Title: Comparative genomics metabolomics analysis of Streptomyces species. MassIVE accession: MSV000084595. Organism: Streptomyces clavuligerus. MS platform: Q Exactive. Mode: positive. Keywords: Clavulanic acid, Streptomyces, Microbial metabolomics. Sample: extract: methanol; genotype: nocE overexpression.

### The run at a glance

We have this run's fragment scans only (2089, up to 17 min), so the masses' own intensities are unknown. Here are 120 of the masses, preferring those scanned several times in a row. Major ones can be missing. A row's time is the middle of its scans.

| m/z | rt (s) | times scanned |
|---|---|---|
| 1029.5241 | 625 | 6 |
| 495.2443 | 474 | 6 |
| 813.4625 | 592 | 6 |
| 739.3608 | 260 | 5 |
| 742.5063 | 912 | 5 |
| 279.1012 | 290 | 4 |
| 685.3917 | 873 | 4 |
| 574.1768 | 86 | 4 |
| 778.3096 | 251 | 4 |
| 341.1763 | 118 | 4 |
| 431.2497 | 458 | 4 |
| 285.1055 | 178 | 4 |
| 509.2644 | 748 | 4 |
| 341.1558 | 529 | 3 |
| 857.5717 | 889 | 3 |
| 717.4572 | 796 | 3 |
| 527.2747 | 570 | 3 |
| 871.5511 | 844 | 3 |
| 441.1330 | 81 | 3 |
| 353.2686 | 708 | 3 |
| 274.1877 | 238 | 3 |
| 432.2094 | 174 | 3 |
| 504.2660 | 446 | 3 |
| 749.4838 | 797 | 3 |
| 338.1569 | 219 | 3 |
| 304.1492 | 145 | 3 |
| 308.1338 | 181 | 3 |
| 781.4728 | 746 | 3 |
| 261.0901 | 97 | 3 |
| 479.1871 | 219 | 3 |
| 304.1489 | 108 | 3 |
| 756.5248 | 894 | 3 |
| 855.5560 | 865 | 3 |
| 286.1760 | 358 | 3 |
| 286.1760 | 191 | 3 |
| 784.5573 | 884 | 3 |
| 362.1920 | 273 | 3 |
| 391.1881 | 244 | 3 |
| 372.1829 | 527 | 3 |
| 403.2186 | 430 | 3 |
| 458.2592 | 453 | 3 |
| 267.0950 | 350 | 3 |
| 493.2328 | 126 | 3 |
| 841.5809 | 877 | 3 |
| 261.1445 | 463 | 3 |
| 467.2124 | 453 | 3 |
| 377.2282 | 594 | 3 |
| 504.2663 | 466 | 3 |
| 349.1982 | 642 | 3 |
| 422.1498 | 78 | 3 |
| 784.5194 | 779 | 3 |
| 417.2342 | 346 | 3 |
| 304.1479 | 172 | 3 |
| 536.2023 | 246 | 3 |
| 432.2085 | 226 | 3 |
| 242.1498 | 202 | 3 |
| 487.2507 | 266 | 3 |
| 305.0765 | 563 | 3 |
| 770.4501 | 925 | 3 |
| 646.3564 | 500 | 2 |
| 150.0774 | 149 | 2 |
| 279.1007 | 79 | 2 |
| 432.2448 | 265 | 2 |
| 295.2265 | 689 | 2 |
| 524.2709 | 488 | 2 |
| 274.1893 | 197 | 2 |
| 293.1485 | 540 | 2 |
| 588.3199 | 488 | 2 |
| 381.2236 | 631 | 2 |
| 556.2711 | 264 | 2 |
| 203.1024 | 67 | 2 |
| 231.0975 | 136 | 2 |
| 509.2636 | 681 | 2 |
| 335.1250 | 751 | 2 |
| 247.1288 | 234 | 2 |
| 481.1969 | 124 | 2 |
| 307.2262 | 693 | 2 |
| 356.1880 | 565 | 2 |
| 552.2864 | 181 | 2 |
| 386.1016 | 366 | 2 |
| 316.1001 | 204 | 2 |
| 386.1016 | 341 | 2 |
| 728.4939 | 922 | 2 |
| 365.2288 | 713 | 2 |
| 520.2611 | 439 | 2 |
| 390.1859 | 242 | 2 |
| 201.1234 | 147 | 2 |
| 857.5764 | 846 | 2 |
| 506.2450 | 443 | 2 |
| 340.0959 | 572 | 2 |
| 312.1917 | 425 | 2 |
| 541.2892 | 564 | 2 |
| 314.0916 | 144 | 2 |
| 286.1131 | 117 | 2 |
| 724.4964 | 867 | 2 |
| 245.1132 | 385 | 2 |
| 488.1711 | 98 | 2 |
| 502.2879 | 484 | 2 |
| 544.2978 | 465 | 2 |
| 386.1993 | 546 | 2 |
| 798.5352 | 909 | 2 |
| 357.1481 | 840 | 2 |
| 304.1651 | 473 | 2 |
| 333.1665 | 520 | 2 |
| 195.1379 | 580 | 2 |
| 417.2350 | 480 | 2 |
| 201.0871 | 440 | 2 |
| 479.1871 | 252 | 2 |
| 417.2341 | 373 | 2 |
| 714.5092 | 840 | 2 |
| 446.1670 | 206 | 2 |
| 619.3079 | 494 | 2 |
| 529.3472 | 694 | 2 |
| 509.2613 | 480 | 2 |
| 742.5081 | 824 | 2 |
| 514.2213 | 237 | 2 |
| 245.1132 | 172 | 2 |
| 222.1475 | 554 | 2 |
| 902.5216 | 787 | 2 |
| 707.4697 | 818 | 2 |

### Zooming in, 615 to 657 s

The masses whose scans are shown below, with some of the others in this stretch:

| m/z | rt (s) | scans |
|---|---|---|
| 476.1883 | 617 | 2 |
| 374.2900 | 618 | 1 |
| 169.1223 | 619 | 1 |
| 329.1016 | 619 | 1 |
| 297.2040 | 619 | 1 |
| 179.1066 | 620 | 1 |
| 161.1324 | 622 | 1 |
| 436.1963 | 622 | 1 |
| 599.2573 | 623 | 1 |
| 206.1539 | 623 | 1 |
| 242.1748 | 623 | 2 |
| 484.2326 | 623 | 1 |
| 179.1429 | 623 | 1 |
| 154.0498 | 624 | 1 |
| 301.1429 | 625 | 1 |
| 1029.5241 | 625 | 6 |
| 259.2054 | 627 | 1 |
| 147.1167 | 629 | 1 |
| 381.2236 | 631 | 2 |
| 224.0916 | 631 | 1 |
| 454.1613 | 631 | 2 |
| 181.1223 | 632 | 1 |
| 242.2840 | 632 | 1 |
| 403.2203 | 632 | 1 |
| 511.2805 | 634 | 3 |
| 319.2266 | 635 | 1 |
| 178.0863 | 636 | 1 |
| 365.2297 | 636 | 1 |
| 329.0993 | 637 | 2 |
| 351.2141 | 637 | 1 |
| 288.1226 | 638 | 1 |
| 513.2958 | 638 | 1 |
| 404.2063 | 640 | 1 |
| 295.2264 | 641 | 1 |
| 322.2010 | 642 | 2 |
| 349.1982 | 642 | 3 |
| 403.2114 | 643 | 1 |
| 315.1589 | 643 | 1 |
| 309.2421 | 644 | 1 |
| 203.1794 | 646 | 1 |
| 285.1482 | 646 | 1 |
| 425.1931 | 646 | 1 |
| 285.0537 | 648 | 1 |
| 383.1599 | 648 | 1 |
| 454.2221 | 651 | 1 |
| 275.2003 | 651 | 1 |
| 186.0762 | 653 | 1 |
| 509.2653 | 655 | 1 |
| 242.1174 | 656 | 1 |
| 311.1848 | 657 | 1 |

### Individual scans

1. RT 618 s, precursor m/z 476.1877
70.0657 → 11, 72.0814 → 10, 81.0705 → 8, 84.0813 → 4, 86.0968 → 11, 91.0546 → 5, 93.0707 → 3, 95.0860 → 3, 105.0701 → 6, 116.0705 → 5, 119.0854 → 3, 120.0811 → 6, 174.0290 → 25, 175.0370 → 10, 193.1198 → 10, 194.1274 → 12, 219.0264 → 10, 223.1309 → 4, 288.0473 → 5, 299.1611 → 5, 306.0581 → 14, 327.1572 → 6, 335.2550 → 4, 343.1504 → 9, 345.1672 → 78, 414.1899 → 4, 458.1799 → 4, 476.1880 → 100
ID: Ion C22H31NNaO9+, likely [M+Na]+ of C22H31NO9; structure open.
Fragment ions:
476.1880: C22H31NNaO9+ (precursor)
458.1799: C22H29NNaO8+
414.1899: C21H29NNaO6+
345.1672: C18H26NaO5+
327.1572: C18H24NaO4+
306.0581: C12H13NNaO7+
223.1309: C11H20NaO3+
219.0264: C9H8NaO5+
193.1198: C10H18NaO2+
175.0370: C8H8NaO3+
174.0290: C8H7NaO3+•
120.0811: C8H10N+
119.0854: C9H11+
116.0705: C5H10NO2+
105.0701: C8H9+
95.0860: C7H11+
91.0546: C7H7+
86.0968: C5H12N+
84.0813: C5H10N+
81.0705: C6H9+
72.0814: C4H10N+
70.0657: C4H8N+

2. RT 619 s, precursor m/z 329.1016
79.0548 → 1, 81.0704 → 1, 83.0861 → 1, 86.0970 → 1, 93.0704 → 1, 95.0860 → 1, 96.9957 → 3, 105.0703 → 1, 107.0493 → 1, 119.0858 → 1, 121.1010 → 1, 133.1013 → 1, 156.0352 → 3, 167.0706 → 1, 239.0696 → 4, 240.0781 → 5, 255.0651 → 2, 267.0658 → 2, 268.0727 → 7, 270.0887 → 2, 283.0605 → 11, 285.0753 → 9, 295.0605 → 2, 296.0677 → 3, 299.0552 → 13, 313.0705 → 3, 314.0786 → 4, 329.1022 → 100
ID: Ion C18H17O6+, likely [M+H]+ of C18H16O6; structure open.
Fragment ions:
329.1022: C18H17O6+ (precursor)
314.0786: C17H14O6+•
313.0705: C17H13O6+
299.0552: C16H11O6+
296.0677: C17H12O5+•
295.0605: C17H11O5+
285.0753: C16H13O5+
283.0605: C16H11O5+
270.0887: C16H14O4+•
268.0727: C16H12O4+•
267.0658: C16H11O4+
255.0651: C15H11O4+
240.0781: C15H12O3+•
167.0706: C9H11O3+
133.1013: C10H13+
119.0858: C9H11+
107.0493: C7H7O+
105.0703: C8H9+
95.0860: C7H11+
93.0704: C7H9+
83.0861: C6H11+
81.0704: C6H9+
79.0548: C6H7+

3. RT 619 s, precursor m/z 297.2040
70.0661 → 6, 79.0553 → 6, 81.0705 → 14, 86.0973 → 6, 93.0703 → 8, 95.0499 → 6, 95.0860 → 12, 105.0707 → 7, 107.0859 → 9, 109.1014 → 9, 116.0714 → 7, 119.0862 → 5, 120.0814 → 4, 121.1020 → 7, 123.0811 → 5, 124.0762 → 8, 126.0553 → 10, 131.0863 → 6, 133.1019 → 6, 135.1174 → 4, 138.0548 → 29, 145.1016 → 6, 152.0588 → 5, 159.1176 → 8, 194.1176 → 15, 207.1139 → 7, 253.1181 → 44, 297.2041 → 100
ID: Small ions: 120.0814 C8H10N+, 95.0860 C7H11+, 93.0703 C7H9+, 81.0705 C6H9+.

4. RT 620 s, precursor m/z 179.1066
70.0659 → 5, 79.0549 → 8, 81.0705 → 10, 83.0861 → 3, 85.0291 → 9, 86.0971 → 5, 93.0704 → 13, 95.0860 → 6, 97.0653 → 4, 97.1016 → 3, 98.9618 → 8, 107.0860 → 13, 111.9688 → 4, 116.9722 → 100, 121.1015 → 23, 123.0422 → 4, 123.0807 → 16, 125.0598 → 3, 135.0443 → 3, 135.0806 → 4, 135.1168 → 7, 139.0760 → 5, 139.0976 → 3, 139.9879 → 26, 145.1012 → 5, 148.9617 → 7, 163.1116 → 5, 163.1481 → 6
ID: Ion formula C11H15O2+; adduct and structure open. Some main peaks are unassigned, so the spectrum may be mixed.

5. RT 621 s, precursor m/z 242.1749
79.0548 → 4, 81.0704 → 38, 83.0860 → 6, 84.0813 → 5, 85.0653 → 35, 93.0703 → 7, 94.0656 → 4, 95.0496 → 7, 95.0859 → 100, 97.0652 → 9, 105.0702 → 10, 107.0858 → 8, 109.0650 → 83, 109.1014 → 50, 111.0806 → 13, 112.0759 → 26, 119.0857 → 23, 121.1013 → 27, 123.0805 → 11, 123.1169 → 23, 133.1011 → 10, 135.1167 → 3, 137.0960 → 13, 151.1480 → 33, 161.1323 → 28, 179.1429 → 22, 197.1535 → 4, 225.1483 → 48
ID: Ion formula C13H24NO3+; adduct and structure open.
Fragment ions:
225.1483: C13H21O3+
179.1429: C12H19O+
161.1323: C12H17+
151.1480: C11H19+
137.0960: C9H13O+
133.1011: C10H13+
123.1169: C9H15+
123.0805: C8H11O+
121.1013: C9H13+
119.0857: C9H11+
111.0806: C7H11O+
109.1014: C8H13+
109.0650: C7H9O+
107.0858: C8H11+
105.0702: C8H9+
97.0652: C6H9O+
95.0859: C7H11+
95.0496: C6H7O+
93.0703: C7H9+
85.0653: C5H9O+
83.0860: C6H11+
81.0704: C6H9+
79.0548: C6H7+

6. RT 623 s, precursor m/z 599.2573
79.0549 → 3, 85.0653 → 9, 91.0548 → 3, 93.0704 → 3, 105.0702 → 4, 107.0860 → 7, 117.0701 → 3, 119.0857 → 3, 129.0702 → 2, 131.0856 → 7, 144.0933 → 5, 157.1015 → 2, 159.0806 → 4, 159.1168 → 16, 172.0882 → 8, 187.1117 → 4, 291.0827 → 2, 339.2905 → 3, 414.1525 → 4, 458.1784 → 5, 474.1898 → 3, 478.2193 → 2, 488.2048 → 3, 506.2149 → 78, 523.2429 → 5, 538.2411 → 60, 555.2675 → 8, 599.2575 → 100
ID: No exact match. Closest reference: Geldanamycin, COc1c(O)cc2c(O)c1C=C(C)CC(OC)C(O)C(C)C=C(C)C(OC(N)=O)C(OC)C=CC=C(C)C(=O)N2 ([M+Na]+ 583.2626), shifted by +15.9949 (+O). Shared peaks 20, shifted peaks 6. So [M+Na]+ of C29H40N2O10. The formula is firmer than the structure.
Fragment ions:
599.2575: C29H40N2NaO10+ (precursor)
555.2675: C28H40N2NaO8+
538.2411: C28H37NNaO8+
523.2429: C27H36N2NaO7+
506.2149: C27H33NNaO7+
458.1784: C22H29NNaO8+
187.1117: C13H15O+
159.1168: C12H15+
159.0806: C11H11O+
157.1015: C12H13+
131.0856: C10H11+
119.0857: C9H11+
117.0701: C9H9+
107.0860: C8H11+
105.0702: C8H9+
93.0704: C7H9+
85.0653: C5H9O+

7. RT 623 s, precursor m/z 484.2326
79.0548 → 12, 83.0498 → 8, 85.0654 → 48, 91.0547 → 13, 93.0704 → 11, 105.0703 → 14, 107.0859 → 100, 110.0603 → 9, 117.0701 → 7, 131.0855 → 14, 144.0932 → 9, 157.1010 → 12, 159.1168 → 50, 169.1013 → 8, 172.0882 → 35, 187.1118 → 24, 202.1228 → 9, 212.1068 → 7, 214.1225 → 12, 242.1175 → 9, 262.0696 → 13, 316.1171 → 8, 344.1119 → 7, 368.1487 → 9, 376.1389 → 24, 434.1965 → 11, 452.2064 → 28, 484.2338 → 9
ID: Best ion formula, uncertain: C27H34NO7+.
Fragment ions:
484.2338: C27H34NO7+ (precursor)
452.2064: C26H30NO6+
434.1965: C26H28NO5+
376.1389: C19H22NO7+
368.1487: C21H22NO5+
242.1175: C15H16NO2+
214.1225: C14H16NO+
212.1068: C14H14NO+
202.1228: C13H16NO+
187.1118: C13H15O+
172.0882: C12H12O+•
169.1013: C13H13+
159.1168: C12H15+
157.1010: C12H13+
131.0855: C10H11+
117.0701: C9H9+
110.0603: C6H8NO+
107.0859: C8H11+
105.0703: C8H9+
93.0704: C7H9+
91.0547: C7H7+
85.0654: C5H9O+
83.0498: C5H7O+
79.0548: C6H7+

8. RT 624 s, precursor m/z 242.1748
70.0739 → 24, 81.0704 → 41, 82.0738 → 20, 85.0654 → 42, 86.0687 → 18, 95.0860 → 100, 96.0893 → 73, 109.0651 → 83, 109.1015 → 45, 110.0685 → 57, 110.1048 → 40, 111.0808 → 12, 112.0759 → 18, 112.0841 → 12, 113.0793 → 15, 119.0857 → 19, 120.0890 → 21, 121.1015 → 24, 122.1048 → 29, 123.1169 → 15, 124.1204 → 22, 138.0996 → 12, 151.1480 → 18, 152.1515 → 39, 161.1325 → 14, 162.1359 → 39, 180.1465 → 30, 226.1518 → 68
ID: Ion C13H24NO3+, likely [M+NH4]+ of C13H20O3; structure open. Some main peaks are unassigned, so the spectrum may be mixed.

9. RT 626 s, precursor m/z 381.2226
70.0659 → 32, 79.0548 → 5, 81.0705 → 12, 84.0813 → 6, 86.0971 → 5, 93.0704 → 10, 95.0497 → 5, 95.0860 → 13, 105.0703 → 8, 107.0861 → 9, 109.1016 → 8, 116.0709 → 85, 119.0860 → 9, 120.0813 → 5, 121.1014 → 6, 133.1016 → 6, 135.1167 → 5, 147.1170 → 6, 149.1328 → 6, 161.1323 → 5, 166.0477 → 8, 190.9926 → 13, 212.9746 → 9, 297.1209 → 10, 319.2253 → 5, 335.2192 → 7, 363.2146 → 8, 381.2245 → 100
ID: Small ions: 161.1323 C12H17+, 149.1328 C11H17+, 147.1170 C11H15+, 135.1167 C10H15+, 133.1016 C10H13+, 121.1014 C9H13+, 120.0813 C8H10N+, 119.0860 C9H11+, 116.0709 C5H10NO2+, 109.1016 C8H13+, 107.0861 C8H11+, 105.0703 C8H9+, 95.0860 C7H11+, 95.0497 C6H7O+, 93.0704 C7H9+, 86.0971 C5H12N+, 84.0813 C5H10N+, 81.0705 C6H9+, 79.0548 C6H7+.

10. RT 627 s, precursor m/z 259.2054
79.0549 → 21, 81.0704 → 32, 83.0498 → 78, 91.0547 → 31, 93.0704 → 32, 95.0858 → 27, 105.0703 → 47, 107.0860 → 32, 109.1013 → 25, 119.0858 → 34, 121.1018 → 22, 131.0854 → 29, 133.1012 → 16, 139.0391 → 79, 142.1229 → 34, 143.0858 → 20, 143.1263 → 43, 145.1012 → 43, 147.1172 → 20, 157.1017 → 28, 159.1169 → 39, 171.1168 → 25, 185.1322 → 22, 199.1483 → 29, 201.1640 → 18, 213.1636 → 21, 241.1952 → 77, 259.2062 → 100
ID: Mass differences fit H2O to 241.1952, C2H6O to 213.1636. Small ions: 171.1168 C13H15+, 159.1169 C12H15+, 157.1017 C12H13+, 147.1172 C11H15+, 145.1012 C11H13+, 143.0858 C11H11+, 133.1012 C10H13+, 131.0854 C10H11+, 121.1018 C9H13+, 119.0858 C9H11+, 109.1013 C8H13+, 107.0860 C8H11+, 105.0703 C8H9+, 95.0858 C7H11+, 93.0704 C7H9+, 91.0547 C7H7+, 83.0498 C5H7O+, 81.0704 C6H9+, 79.0549 C6H7+. Often a marker: 91.0547 (benzyl or tropylium); isomers are possible.

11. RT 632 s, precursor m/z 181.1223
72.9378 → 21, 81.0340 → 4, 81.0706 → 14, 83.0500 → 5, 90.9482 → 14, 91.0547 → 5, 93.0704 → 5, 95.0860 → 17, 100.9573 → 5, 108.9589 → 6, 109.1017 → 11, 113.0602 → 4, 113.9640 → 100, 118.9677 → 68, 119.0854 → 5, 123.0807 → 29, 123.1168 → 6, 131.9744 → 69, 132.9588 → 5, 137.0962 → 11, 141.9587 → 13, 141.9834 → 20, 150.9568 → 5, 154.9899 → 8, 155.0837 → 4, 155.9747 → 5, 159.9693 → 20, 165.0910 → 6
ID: Best ion formula, uncertain: C11H17O2+. A better scan would help confirm this. Some main peaks are unassigned, so the spectrum may be mixed.

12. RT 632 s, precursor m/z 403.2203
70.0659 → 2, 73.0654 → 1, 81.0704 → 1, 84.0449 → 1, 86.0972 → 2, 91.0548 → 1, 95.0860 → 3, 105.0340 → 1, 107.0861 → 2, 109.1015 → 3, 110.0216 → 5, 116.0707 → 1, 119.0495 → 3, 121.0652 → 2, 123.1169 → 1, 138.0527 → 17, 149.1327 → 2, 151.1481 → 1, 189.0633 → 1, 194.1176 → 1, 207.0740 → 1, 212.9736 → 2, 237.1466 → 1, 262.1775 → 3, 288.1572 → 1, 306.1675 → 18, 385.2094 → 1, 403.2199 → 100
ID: Best ion formula, uncertain: C20H32N2NaO5+.
Fragment ions:
403.2199: C20H32N2NaO5+ (precursor)
385.2094: C20H30N2NaO4+
306.1675: C15H25NNaO4+
288.1572: C15H23NNaO3+
262.1775: C14H25NNaO2+
237.1466: C12H22NaO3+
207.0740: C8H12N2NaO3+
194.1176: C11H16NO2+
189.0633: C8H10N2NaO2+
151.1481: C11H19+
149.1327: C11H17+
138.0527: C5H9NNaO2+
123.1169: C9H15+
121.0652: C8H9O+
119.0495: C8H7O+
116.0707: C5H10NO2+
110.0216: C3H5NNaO2+
109.1015: C8H13+
107.0861: C8H11+
105.0340: C7H5O+
95.0860: C7H11+
91.0548: C7H7+
86.0972: C5H12N+
84.0449: C4H6NO+
81.0704: C6H9+
73.0654: C4H9O+
70.0659: C4H8N+

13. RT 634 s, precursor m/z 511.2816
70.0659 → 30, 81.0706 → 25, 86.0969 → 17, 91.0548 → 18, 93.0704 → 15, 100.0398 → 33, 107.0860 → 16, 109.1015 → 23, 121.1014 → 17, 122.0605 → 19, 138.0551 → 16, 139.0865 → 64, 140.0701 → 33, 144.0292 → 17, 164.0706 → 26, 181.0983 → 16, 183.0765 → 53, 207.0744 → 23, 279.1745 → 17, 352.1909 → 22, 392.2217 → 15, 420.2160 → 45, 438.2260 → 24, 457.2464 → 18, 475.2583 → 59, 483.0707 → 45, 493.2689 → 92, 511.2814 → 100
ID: Ion C29H39N2O6+, likely [M+H]+ of C29H38N2O6; structure open.
Fragment ions:
511.2814: C29H39N2O6+ (precursor)
493.2689: C29H37N2O5+
457.2464: C26H35NO6+•
392.2217: C25H30NO3+
352.1909: C22H26NO3+
279.1745: C20H23O+
183.0765: C8H11N2O3+
181.0983: C9H13N2O2+
164.0706: C9H10NO2+
144.0292: C5H6NO4+
140.0701: C7H10NO2+
139.0865: C7H11N2O+
138.0551: C7H8NO2+
122.0605: C7H8NO+
121.1014: C9H13+
109.1015: C8H13+
107.0860: C8H11+
100.0398: C4H6NO2+
93.0704: C7H9+
91.0548: C7H7+
86.0969: C5H12N+
81.0706: C6H9+
70.0659: C4H8N+

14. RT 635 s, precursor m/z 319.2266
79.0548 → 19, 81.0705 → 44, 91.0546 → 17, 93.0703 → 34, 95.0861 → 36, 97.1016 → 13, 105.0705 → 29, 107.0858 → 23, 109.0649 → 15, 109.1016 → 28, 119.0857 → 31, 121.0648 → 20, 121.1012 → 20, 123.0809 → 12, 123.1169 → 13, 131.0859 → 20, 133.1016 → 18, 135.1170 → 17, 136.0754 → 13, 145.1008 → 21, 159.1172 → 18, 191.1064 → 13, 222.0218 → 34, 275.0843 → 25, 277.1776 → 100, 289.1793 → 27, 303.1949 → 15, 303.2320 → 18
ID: Small ions: 159.1172 C12H15+, 135.1170 C10H15+, 133.1016 C10H13+, 131.0859 C10H11+, 123.1169 C9H15+, 123.0809 C8H11O+, 121.1012 C9H13+, 121.0648 C8H9O+, 119.0857 C9H11+, 109.1016 C8H13+, 109.0649 C7H9O+, 107.0858 C8H11+, 105.0705 C8H9+, 97.1016 C7H13+, 95.0861 C7H11+, 93.0703 C7H9+, 91.0546 C7H7+, 81.0705 C6H9+, 79.0548 C6H7+. Often a marker: 91.0546 (benzyl or tropylium); isomers are possible.

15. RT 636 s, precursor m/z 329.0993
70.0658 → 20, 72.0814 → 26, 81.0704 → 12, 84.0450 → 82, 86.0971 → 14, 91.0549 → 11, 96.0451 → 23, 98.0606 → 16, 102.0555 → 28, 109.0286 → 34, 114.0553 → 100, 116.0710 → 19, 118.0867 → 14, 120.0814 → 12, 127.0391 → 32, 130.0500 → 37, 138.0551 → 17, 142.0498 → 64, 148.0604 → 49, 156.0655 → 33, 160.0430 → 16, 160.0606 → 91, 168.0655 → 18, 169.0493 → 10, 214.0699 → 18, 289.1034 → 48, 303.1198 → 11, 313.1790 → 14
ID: Small ions: 168.0655 C8H10NO3+, 156.0655 C7H10NO3+, 142.0498 C6H8NO3+, 138.0551 C7H8NO2+, 130.0500 C5H8NO3+, 127.0391 C6H7O3+, 120.0814 C8H10N+, 118.0867 C5H12NO2+, 116.0710 C5H10NO2+, 114.0553 C5H8NO2+, 109.0286 C6H5O2+, 102.0555 C4H8NO2+, 98.0606 C5H8NO+, 96.0451 C5H6NO+, 91.0549 C7H7+, 86.0971 C5H12N+, 84.0450 C4H6NO+, 81.0704 C6H9+, 72.0814 C4H10N+, 70.0658 C4H8N+. Often a marker: 84.0450 (glutamate or glutamine fragment), 70.0658 (proline immonium); isomers are possible.

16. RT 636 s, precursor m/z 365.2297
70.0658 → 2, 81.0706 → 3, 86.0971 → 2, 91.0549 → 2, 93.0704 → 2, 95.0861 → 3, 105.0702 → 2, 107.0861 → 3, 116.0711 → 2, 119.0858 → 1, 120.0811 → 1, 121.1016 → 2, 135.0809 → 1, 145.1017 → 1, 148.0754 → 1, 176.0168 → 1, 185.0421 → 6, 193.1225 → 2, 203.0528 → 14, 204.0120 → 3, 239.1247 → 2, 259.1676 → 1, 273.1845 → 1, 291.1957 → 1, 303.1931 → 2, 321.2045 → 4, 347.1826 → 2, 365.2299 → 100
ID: Small ions: 145.1017 C11H13+, 135.0809 C9H11O+, 121.1016 C9H13+, 120.0811 C8H10N+, 119.0858 C9H11+, 116.0711 C5H10NO2+, 107.0861 C8H11+, 105.0702 C8H9+, 95.0861 C7H11+, 93.0704 C7H9+, 91.0549 C7H7+, 86.0971 C5H12N+, 81.0706 C6H9+, 70.0658 C4H8N+. Often a marker: 70.0658 (proline immonium); isomers are possible.

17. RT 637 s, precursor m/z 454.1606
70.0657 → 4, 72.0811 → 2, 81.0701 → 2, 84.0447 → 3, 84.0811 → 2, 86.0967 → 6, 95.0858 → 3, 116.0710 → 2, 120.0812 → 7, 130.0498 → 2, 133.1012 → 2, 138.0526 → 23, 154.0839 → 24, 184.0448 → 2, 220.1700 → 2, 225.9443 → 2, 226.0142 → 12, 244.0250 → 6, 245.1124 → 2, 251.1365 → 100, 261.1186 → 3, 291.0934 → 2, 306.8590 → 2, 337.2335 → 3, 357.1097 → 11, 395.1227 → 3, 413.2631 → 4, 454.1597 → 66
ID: Small ions: 120.0812 C8H10N+, 86.0967 C5H12N+.

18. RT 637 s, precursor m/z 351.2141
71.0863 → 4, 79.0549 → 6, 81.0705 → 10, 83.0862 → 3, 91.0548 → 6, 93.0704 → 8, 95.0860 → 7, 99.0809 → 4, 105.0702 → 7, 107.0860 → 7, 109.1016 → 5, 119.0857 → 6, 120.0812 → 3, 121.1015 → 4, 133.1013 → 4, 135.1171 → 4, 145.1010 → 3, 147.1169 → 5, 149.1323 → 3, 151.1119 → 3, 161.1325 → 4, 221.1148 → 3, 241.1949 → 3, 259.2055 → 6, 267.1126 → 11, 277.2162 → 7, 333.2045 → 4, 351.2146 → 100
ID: Mass differences fit H2O to 333.2045. Small ions: 161.1325 C12H17+, 151.1119 C10H15O+, 149.1323 C11H17+, 147.1169 C11H15+, 145.1010 C11H13+, 135.1171 C10H15+, 133.1013 C10H13+, 121.1015 C9H13+, 120.0812 C8H10N+, 119.0857 C9H11+, 109.1016 C8H13+, 107.0860 C8H11+, 105.0702 C8H9+, 99.0809 C6H11O+, 95.0860 C7H11+, 93.0704 C7H9+, 91.0548 C7H7+, 83.0862 C6H11+, 81.0705 C6H9+, 79.0549 C6H7+, 71.0863 C5H11+. Often a marker: 120.0812 (phenylalanine immonium), 91.0548 (benzyl or tropylium); isomers are possible.

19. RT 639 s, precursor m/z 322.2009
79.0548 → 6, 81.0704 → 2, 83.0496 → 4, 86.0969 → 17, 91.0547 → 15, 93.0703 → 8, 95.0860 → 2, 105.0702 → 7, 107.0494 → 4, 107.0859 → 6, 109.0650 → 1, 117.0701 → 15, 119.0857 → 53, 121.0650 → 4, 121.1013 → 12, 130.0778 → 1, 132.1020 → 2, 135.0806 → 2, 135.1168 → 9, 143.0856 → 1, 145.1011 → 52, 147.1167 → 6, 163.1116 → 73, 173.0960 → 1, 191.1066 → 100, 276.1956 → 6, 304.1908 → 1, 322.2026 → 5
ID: [M+H]+ of C18H27NO4; probably CFA-L-isoleucine, CCC1C=C(C(=O)NC(C(=O)O)C(C)CC)C2CCC(=O)C2C1 or a near isomer. Likely class: Carboxylic acids and derivatives.
Chance of each structure for C18H27NO4 [M+H]+:
CFA-L-isoleucine, CCC1C=C(C(=O)NC(C(=O)O)C(C)CC)C2CCC(=O)C2C1, p=0.44
other, p=0.56
Fragment ions:
322.2026: C18H28NO4+ (precursor)
276.1956: C17H26NO2+
191.1066: C12H15O2+
163.1116: C11H15O+
147.1167: C11H15+
145.1011: C11H13+
135.1168: C10H15+
121.1013: C9H13+
119.0857: C9H11+
117.0701: C9H9+
107.0859: C8H11+
105.0702: C8H9+
93.0703: C7H9+
91.0547: C7H7+
86.0969: C5H12N+
79.0548: C6H7+

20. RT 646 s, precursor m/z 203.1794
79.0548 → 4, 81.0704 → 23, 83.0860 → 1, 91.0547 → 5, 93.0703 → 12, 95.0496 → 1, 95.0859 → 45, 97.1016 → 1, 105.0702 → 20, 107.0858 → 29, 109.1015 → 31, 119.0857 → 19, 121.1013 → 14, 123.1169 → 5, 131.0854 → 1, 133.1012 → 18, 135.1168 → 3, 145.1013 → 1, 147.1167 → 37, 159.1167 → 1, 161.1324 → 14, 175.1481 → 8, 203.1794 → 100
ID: Ion formula C15H23+; adduct and structure open.
Fragment ions:
203.1794: C15H23+ (precursor)
175.1481: C13H19+
161.1324: C12H17+
147.1167: C11H15+
135.1168: C10H15+
133.1012: C10H13+
123.1169: C9H15+
121.1013: C9H13+
119.0857: C9H11+
109.1015: C8H13+
107.0858: C8H11+
105.0702: C8H9+
95.0859: C7H11+
93.0703: C7H9+
91.0547: C7H7+
81.0704: C6H9+
79.0548: C6H7+

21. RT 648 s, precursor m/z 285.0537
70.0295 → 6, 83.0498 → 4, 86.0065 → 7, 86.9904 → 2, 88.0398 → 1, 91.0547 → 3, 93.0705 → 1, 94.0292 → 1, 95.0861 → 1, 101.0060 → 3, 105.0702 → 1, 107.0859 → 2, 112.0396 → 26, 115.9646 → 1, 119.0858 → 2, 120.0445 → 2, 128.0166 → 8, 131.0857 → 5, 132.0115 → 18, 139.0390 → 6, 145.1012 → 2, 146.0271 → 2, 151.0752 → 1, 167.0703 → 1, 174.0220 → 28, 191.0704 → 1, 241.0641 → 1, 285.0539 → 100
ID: Candidate ion formulas, none certain: C11H13N2O5S+ 0.82. If right, neutral C11H12N2O5S, [M+H]+. Under C11H13N2O5S+: fragments: 241.0641 C10H13N2O3S+, 191.0704 C11H11O3+, 174.0220 C6H8NO3S+, 146.0271 C5H8NO2S+, 145.1012 C11H13+, 139.0390 C7H7O3+, 132.0115 C4H6NO2S+, 131.0857 C10H11+, 128.0166 C5H6NOS+, 120.0445 C7H6NO+, 119.0858 C9H11+, 112.0396 C5H6NO2+, 107.0859 C8H11+, 101.0060 C4H5OS+, 95.0861 C7H11+, 93.0705 C7H9+, 91.0547 C7H7+, 88.0398 C3H6NO2+, 86.9904 C3H3OS+, 86.0065 C3H4NS+, 83.0498 C5H7O+, 70.0295 C3H4NO+.

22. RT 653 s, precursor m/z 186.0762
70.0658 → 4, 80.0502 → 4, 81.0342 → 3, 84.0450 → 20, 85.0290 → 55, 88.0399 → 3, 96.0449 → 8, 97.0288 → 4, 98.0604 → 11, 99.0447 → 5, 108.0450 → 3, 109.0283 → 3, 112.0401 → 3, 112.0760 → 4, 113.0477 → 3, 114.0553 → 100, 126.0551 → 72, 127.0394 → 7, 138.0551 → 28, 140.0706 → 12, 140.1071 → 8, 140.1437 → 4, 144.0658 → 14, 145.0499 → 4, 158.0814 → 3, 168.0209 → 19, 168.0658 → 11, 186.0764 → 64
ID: Ion formula C8H12NO4+; adduct and structure open.
Fragment ions:
186.0764: C8H12NO4+ (precursor)
168.0658: C8H10NO3+
144.0658: C6H10NO3+
140.0706: C7H10NO2+
138.0551: C7H8NO2+
127.0394: C6H7O3+
126.0551: C6H8NO2+
114.0553: C5H8NO2+
99.0447: C5H7O2+
98.0604: C5H8NO+
96.0449: C5H6NO+
85.0290: C4H5O2+
84.0450: C4H6NO+

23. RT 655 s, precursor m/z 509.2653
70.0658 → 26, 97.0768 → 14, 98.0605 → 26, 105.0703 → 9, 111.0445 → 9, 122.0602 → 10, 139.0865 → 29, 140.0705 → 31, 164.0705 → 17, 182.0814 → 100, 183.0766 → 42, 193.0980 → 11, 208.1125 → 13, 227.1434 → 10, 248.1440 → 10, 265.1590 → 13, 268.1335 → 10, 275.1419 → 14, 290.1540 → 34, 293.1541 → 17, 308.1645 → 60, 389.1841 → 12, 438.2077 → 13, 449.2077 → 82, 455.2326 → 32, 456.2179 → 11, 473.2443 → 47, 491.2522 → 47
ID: Ion C29H37N2O6+, likely [M+H]+ of C29H36N2O6; structure open. A better scan would help confirm this.
Fragment ions:
473.2443: C29H33N2O4+
456.2179: C29H30NO4+
455.2326: C29H31N2O3+
449.2077: C26H29N2O5+
438.2077: C29H28NO3+
389.1841: C21H27NO6+•
308.1645: C20H22NO2+
293.1541: C20H21O2+
290.1540: C20H20NO+
268.1335: C17H18NO2+
265.1590: C19H21O+
248.1440: C18H18N+
227.1434: C16H19O+
208.1125: C15H14N+
193.0980: C10H13N2O2+
183.0766: C8H11N2O3+
182.0814: C9H12NO3+
164.0705: C9H10NO2+
140.0705: C7H10NO2+
139.0865: C7H11N2O+
122.0602: C7H8NO+
111.0445: C6H7O2+
105.0703: C8H9+
98.0605: C5H8NO+
97.0768: C5H9N2+
70.0658: C4H8N+

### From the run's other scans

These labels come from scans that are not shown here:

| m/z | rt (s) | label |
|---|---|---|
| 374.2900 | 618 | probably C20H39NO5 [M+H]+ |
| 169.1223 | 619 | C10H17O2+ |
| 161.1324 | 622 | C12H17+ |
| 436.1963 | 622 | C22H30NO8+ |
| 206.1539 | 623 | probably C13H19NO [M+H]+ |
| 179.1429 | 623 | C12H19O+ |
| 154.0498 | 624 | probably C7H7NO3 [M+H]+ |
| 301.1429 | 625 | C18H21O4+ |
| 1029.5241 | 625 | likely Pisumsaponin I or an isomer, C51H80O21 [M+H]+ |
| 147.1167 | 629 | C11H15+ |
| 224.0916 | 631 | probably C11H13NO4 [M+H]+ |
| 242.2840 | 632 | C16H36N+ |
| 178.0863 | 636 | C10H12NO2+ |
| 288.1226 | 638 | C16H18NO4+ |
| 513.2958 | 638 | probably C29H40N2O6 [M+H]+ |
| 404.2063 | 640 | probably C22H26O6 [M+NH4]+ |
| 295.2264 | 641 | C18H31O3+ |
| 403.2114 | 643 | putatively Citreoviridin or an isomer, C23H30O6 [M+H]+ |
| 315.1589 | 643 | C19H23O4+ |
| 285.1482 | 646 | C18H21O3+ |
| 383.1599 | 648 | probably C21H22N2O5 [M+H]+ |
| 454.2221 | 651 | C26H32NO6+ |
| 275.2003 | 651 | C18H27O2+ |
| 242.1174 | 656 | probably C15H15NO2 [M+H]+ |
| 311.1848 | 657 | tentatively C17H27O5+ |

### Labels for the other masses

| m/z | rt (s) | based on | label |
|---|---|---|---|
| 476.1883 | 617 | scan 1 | probably C22H31NO9 [M+Na]+ |
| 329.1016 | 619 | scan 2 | probably C18H16O6 [M+H]+ |
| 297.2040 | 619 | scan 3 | unlabelled |
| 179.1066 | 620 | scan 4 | probably C11H15O2+ (the spectrum may be mixed) |
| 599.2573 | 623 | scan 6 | probably C29H40N2O10 [M+Na]+ |
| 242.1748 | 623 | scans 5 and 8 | probably C13H20O3 [M+NH4]+ (the spectrum may be mixed) |
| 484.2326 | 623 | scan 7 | tentatively C27H34NO7+ |
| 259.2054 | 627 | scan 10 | unlabelled |
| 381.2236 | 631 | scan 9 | unlabelled |
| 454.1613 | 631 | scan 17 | unlabelled |
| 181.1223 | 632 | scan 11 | tentatively C11H17O2+ (the spectrum may be mixed) |
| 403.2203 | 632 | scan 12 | tentatively C20H32N2NaO5+ |
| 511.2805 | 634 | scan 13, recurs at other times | probably C29H38N2O6 [M+H]+ (perhaps background, or a peak's tail) |
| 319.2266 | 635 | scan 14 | unlabelled |
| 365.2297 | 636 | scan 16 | unlabelled |
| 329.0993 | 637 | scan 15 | unlabelled |
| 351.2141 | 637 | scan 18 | unlabelled |
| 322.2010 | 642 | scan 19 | likely CFA-L-isoleucine or an isomer, C18H27NO4 [M+H]+ |
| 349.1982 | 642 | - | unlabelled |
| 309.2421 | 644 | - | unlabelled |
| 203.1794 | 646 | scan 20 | C15H23+ |
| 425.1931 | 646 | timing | probably [M+Na]+ of the molecule that gives 403.2114 (putatively Citreoviridin or an isomer) |
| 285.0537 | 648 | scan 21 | unlabelled |
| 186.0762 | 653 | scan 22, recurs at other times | C8H12NO4+ (perhaps background, or a peak's tail) |
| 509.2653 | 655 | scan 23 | probably C29H36N2O6 [M+H]+ |

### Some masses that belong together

- At 643 s, 2 masses probably come from one molecule, putatively Citreoviridin or an isomer (C23H30O6): 403.2114 [M+H]+ and 425.1931 [M+Na]+.